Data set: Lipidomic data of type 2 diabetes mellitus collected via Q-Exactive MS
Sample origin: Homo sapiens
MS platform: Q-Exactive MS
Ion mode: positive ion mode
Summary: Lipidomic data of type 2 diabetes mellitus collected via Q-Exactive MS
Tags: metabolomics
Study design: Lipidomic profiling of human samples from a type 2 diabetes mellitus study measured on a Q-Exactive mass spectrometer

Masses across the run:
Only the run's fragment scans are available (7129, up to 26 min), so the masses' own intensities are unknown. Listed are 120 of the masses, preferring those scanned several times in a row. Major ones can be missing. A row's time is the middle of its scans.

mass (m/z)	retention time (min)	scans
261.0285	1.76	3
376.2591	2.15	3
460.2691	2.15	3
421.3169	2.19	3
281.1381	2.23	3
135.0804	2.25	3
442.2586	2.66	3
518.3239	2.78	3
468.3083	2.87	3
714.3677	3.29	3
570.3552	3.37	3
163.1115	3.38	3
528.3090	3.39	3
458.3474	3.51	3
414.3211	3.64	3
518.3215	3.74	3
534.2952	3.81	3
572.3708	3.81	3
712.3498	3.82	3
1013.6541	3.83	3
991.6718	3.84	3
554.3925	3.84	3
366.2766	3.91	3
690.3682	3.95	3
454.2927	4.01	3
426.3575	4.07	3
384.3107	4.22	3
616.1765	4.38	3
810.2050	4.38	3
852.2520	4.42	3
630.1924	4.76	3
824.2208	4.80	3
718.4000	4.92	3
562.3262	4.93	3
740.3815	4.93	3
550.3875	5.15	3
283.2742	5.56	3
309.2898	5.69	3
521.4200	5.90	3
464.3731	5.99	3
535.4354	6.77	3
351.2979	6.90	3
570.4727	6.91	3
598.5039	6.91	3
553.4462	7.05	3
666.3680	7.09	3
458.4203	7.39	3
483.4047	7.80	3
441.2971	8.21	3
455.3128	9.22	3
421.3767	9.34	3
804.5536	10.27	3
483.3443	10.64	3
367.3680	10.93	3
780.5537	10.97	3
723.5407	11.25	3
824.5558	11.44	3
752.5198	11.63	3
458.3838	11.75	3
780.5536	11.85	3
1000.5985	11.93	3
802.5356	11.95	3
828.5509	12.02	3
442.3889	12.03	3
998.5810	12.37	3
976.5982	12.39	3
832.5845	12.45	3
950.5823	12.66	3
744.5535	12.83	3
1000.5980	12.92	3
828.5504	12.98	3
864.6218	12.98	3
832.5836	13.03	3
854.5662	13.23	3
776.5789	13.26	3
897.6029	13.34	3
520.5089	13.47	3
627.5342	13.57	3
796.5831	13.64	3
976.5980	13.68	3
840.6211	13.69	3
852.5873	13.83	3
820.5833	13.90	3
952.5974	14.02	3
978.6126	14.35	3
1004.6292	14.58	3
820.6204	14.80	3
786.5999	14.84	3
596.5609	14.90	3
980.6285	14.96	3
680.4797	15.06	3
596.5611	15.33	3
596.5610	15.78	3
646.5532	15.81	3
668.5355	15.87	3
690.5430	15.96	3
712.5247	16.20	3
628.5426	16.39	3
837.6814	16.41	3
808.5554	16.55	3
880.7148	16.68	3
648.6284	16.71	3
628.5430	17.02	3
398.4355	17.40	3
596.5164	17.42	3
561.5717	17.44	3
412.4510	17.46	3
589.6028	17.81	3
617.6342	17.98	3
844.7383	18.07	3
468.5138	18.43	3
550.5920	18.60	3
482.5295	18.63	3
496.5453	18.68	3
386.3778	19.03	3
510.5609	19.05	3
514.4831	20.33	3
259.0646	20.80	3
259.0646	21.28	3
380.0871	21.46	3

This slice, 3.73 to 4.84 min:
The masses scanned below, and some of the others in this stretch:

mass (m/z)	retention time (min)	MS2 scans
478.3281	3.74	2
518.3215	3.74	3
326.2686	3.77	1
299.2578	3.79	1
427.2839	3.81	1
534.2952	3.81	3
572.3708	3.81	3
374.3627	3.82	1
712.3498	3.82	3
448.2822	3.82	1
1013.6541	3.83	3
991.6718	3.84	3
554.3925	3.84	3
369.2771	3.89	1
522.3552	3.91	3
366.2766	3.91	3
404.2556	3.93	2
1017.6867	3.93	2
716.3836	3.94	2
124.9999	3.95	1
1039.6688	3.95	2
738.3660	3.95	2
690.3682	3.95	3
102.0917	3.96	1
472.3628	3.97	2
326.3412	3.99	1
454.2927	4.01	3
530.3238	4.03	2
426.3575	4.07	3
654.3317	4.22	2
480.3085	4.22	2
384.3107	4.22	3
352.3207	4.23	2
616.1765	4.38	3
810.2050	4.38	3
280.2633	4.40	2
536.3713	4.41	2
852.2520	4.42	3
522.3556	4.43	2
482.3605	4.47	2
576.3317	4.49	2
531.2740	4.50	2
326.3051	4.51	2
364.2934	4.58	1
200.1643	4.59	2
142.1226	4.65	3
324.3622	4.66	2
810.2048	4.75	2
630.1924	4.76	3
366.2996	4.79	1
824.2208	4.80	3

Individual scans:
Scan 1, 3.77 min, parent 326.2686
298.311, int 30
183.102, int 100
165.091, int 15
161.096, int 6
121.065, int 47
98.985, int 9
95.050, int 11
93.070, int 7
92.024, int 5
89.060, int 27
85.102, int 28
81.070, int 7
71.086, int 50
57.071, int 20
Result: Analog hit: MG 18:3 | [M+NH4]+ | delta -44.0262 | -C2H4O. 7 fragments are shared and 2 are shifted. Ion C19H36NO3+, neutral C19H32O3. Treat the relationship as a lead only.
Assigned peaks: 183.102 = C10H15O3+ | 165.091 = C10H13O2+ | 121.065 = C8H9O+ | 95.050 = C6H7O+ | 93.070 = C7H9+ | 85.102 = C6H13+ | 71.086 = C5H11+ | 57.071 = C4H9+

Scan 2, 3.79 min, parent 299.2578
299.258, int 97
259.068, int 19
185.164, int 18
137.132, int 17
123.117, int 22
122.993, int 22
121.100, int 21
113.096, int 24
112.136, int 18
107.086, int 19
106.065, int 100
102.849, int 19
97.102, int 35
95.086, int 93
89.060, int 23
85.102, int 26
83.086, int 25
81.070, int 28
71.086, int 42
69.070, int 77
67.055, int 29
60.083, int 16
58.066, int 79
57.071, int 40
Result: C18H35O3+; most likely C18H34O3 as [M+H]+. No structure assigned.
Assigned peaks: 299.258 = C18H35O3+ (precursor) | 137.132 = C10H17+ | 123.117 = C9H15+ | 113.096 = C7H13O+ | 107.086 = C8H11+ | 97.102 = C7H13+ | 95.086 = C7H11+ | 85.102 = C6H13+ | 83.086 = C6H11+ | 81.070 = C6H9+ | 71.086 = C5H11+ | 69.070 = C5H9+ | 67.055 = C5H7+ | 57.071 = C4H9+
Possible structures (probability): 17% FA 18:1+1O, CCCCCCCCC1OC1CCCCCCCC(=O)O as [M+H]+ | 7% 12-Oxooctadecanoic acid, CCCCCCC(=O)CCCCCCCCCCC(=O)O as [M+H]+ | 3% 9,10-Dihydroxystearic acid, CCCCCCCCC(O)C(O)CCCCCCCC(=O)O as [M+H-H2O]+ | 73% none of these

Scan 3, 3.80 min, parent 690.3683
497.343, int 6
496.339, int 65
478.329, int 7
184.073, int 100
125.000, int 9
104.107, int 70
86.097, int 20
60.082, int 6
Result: By mass alone: 104.107 C5H14NO+, 86.097 C5H12N+. Often a marker: 104.107 (choline); isomers are possible. Formula: undetermined. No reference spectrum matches.

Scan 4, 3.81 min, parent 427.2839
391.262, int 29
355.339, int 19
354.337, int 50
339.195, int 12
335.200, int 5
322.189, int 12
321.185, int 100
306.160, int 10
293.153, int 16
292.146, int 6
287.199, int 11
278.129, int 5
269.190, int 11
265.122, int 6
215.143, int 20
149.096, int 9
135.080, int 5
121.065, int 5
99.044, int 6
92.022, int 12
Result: By mass alone: 121.065 C8H9O+, 99.044 C5H7O2+. Formula: undetermined. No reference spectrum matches.

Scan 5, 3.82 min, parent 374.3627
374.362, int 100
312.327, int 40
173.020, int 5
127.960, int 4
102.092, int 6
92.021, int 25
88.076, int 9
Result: Ion formula probably C22H48NO3+.
Assigned peaks: 374.362 = C22H48NO3+ (precursor) | 312.327 = C20H42NO+ | 102.092 = C5H12NO+ | 88.076 = C4H10NO+
Possible structures (probability): 17% 2-[hexadecyl-[2-(2-hydroxyethoxy)ethyl]amino]ethanol, CCCCCCCCCCCCCCCCN(CCO)CCOCCO as [M+H]+ | 10% bis(2-hydroxyethyl)-(2-hydroxyheptadecyl)-methylazanium, CCCCCCCCCCCCCCCC(O)C[N+](C)(CCO)CCO as [M]+ | 73% none of these

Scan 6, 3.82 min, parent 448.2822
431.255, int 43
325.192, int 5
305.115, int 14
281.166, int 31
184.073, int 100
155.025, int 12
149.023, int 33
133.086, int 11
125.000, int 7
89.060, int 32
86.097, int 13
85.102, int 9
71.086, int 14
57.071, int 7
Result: By mass alone: 133.086 C6H13O3+, 89.060 C4H9O2+, 86.097 C5H12N+, 85.102 C6H13+, 71.086 C5H11+. Often a marker: 89.060 (polyethylene glycol unit); isomers are possible. Formula: undetermined. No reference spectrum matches.

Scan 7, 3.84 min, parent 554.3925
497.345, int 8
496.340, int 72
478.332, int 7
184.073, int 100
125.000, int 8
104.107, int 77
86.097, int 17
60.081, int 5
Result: C26H57N3O7P+; most likely C26H53N2O7P as [M+NH4]+. No structure assigned.
Assigned peaks: 496.340 = C24H51NO7P+ | 478.332 = C24H49NO6P+ | 125.000 = C2H6O4P+ | 104.107 = C5H14NO+ | 86.097 = C5H12N+ | 60.081 = C3H10N+

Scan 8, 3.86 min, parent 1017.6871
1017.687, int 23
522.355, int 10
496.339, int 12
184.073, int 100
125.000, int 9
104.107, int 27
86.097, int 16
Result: By mass alone: 104.107 C5H14NO+, 86.097 C5H12N+. Often a marker: 104.107 (choline); isomers are possible. Formula: undetermined. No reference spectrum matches.

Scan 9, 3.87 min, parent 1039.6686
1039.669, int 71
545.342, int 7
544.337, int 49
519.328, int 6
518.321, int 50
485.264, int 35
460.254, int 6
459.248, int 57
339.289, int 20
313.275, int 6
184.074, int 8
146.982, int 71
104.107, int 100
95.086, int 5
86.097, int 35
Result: By mass alone: 104.107 C5H14NO+, 86.097 C5H12N+. Often a marker: 104.107 (choline); isomers are possible. Formula: undetermined. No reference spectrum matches.

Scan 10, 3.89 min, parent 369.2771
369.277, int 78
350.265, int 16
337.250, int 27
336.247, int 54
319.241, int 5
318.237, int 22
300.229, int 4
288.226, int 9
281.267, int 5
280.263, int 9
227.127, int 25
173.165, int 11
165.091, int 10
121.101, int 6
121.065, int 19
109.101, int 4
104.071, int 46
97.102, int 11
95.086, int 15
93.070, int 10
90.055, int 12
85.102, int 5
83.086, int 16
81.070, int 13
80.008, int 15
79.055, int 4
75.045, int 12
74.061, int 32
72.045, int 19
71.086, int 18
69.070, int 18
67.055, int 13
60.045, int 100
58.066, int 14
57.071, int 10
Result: By mass alone: 121.101 C9H13+, 121.065 C8H9O+, 104.071 C4H10NO2+, 97.102 C7H13+, 95.086 C7H11+, 93.070 C7H9+, 90.055 C3H8NO2+, 83.086 C6H11+, 81.070 C6H9+, 75.045 C3H7O2+, 74.061 C3H8NO+, 72.045 C3H6NO+, 71.086 C5H11+, 69.070 C5H9+, 67.055 C5H7+, 57.071 C4H9+. Formula: undetermined. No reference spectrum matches.

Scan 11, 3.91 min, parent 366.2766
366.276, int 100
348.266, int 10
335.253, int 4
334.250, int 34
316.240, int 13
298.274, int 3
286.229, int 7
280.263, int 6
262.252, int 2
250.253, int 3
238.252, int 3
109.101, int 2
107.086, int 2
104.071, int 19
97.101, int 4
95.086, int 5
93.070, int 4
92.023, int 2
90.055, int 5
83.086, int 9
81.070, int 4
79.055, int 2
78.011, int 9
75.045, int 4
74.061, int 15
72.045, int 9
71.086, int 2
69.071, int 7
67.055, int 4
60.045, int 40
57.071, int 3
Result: Ion formula probably C19H41ClNO3+.
Assigned peaks: 366.276 = C19H41ClNO3+ (precursor) | 348.266 = C19H39ClNO2+ | 316.240 = C18H35ClNO+ | 298.274 = C18H36NO2+ | 109.101 = C8H13+ | 107.086 = C8H11+ | 104.071 = C4H10NO2+ | 97.101 = C7H13+ | 95.086 = C7H11+ | 93.070 = C7H9+ | 90.055 = C3H8NO2+ | 83.086 = C6H11+ | 81.070 = C6H9+ | 79.055 = C6H7+ | 78.011 = C2H5ClN+ | 75.045 = C3H7O2+ | 74.061 = C3H8NO+ | 72.045 = C3H6NO+ | 71.086 = C5H11+ | 69.071 = C5H9+ | 67.055 = C5H7+ | 60.045 = C2H6NO+ | 57.071 = C4H9+

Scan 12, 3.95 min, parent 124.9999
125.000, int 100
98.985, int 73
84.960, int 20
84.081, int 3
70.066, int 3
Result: Ion formula probably C2H6O4P+. Possibly formed in the source.
Assigned peaks: 125.000 = C2H6O4P+ (precursor) | 98.985 = H4O4P+

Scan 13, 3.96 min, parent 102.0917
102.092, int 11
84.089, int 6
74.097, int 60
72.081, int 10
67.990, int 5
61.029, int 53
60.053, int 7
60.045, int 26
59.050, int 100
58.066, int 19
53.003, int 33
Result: Ion formula probably C5H12NO+. Possibly formed in the source.
Assigned peaks: 102.092 = C5H12NO+ (precursor) | 74.097 = C4H12N+ | 72.081 = C4H10N+ | 60.045 = C2H6NO+ | 59.050 = C3H7O+ | 58.066 = C3H8N+

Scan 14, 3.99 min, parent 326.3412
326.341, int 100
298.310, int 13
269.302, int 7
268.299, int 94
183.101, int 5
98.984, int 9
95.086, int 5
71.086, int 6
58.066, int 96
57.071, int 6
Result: Ion formula probably C21H44NO+.

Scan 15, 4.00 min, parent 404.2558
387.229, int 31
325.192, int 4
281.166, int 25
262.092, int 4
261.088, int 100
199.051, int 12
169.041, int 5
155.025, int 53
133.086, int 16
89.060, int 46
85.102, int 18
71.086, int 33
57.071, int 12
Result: C21H39ClNO4+; most likely C21H35ClO4 as [M+NH4]+. No structure assigned.
Assigned peaks: 169.041 = C9H10ClO+ | 155.025 = C8H8ClO+ | 85.102 = C6H13+ | 71.086 = C5H11+ | 57.071 = C4H9+
Possible structures for C21H35ClO4 [M+NH4]+ (probability): 8% 2-[2-[2-(2-chloro-4-nonylphenoxy)ethoxy]ethoxy]ethanol, CCCCCCCCCc1ccc(OCCOCCOCCO)c(Cl)c1 | 8% CCCCCCC(C)(C)c1ccc(OCCOCCOCCO)c(Cl)c1 (in silico) | 84% none of these

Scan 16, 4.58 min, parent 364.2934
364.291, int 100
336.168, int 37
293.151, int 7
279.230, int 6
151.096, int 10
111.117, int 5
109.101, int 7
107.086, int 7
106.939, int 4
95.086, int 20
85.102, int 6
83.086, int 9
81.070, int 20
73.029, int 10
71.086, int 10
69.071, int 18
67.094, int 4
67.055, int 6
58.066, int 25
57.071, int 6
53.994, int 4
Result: By mass alone: 111.117 C8H15+, 109.101 C8H13+, 107.086 C8H11+, 95.086 C7H11+, 85.102 C6H13+, 83.086 C6H11+, 81.070 C6H9+, 73.029 C3H5O2+, 71.086 C5H11+, 69.071 C5H9+. Formula: undetermined. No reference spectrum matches.

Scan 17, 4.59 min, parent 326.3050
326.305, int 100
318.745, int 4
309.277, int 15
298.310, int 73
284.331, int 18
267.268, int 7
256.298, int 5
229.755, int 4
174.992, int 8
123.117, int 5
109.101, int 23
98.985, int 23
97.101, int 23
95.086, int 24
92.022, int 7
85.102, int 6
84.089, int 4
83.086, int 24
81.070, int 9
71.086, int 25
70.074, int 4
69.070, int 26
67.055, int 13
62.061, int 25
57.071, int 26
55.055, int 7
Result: Ion formula C20H40NO2+; adduct and structure open.
Assigned peaks: 326.305 = C20H40NO2+ (precursor) | 123.117 = C9H15+ | 109.101 = C8H13+ | 97.101 = C7H13+ | 95.086 = C7H11+ | 85.102 = C6H13+ | 83.086 = C6H11+ | 81.070 = C6H9+ | 71.086 = C5H11+ | 69.070 = C5H9+ | 67.055 = C5H7+ | 62.061 = C2H8NO+ | 57.071 = C4H9+ | 55.055 = C4H7+

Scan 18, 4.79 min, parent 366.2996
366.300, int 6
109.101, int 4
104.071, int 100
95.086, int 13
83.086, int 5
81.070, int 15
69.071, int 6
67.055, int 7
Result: C22H40NO3+; most likely C22H39NO3 as [M+H]+. No structure assigned.
Assigned peaks: 366.300 = C22H40NO3+ (precursor) | 109.101 = C8H13+ | 104.071 = C4H10NO2+ | 95.086 = C7H11+ | 83.086 = C6H11+ | 81.070 = C6H9+ | 69.071 = C5H9+ | 67.055 = C5H7+

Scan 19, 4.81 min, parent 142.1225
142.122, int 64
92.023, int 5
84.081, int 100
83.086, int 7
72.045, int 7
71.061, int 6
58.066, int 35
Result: C8H16NO+; most likely C8H15NO as [M+H]+. No structure assigned.
Assigned peaks: 142.122 = C8H16NO+ (precursor) | 84.081 = C5H10N+ | 83.086 = C6H11+ | 72.045 = C3H6NO+ | 58.066 = C3H8N+

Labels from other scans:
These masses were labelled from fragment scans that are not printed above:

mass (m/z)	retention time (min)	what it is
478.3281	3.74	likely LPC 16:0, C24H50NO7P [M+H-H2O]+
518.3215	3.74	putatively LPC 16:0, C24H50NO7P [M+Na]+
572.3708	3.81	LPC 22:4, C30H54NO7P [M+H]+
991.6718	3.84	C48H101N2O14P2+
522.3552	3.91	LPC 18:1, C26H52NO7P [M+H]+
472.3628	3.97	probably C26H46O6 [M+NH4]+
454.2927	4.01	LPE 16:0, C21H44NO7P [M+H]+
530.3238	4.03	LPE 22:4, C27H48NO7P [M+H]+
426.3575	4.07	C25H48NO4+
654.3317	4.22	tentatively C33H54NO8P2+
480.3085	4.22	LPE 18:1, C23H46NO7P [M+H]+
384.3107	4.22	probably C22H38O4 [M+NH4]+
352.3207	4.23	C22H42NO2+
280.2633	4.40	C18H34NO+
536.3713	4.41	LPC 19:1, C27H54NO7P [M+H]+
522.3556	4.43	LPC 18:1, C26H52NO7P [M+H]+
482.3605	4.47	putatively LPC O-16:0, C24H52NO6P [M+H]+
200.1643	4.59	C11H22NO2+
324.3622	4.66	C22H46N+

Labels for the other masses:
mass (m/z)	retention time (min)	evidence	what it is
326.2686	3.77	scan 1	probably C19H32O3 [M+NH4]+
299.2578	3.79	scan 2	probably C18H34O3 [M+H]+
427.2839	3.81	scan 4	unknown
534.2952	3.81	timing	probably [M+K]+ of the molecule that gives 518.3215 (putatively LPC 16:0)
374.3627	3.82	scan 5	tentatively C22H48NO3+
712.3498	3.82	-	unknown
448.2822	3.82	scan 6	unknown
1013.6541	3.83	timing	probably [2M+Na]+ of the molecule that gives 518.3215 (putatively LPC 16:0)
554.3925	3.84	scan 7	probably C26H53N2O7P [M+NH4]+
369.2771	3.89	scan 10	unknown
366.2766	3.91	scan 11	tentatively C19H41ClNO3+
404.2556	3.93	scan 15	probably C21H35ClO4 [M+NH4]+
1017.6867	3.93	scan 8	unknown
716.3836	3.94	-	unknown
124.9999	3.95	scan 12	tentatively C2H6O4P+
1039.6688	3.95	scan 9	unknown
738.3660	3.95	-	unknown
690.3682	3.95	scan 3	unknown
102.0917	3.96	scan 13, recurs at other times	tentatively C5H12NO+ (perhaps background, or a peak's tail)
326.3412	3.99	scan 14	tentatively C21H44NO+
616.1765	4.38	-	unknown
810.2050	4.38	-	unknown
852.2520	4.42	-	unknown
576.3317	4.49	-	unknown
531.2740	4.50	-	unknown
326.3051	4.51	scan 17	C20H40NO2+
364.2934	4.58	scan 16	unknown
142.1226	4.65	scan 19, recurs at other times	probably C8H15NO [M+H]+ (perhaps background, or a peak's tail)
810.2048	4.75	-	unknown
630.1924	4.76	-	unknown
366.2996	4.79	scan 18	probably C22H39NO3 [M+H]+
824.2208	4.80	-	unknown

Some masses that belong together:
- At 3.74 min, 3 masses probably come from one molecule, putatively LPC 16:0 (C24H50NO7P): 518.3215 [M+Na]+, 534.2952 [M+K]+ and 1013.6541 [2M+Na]+.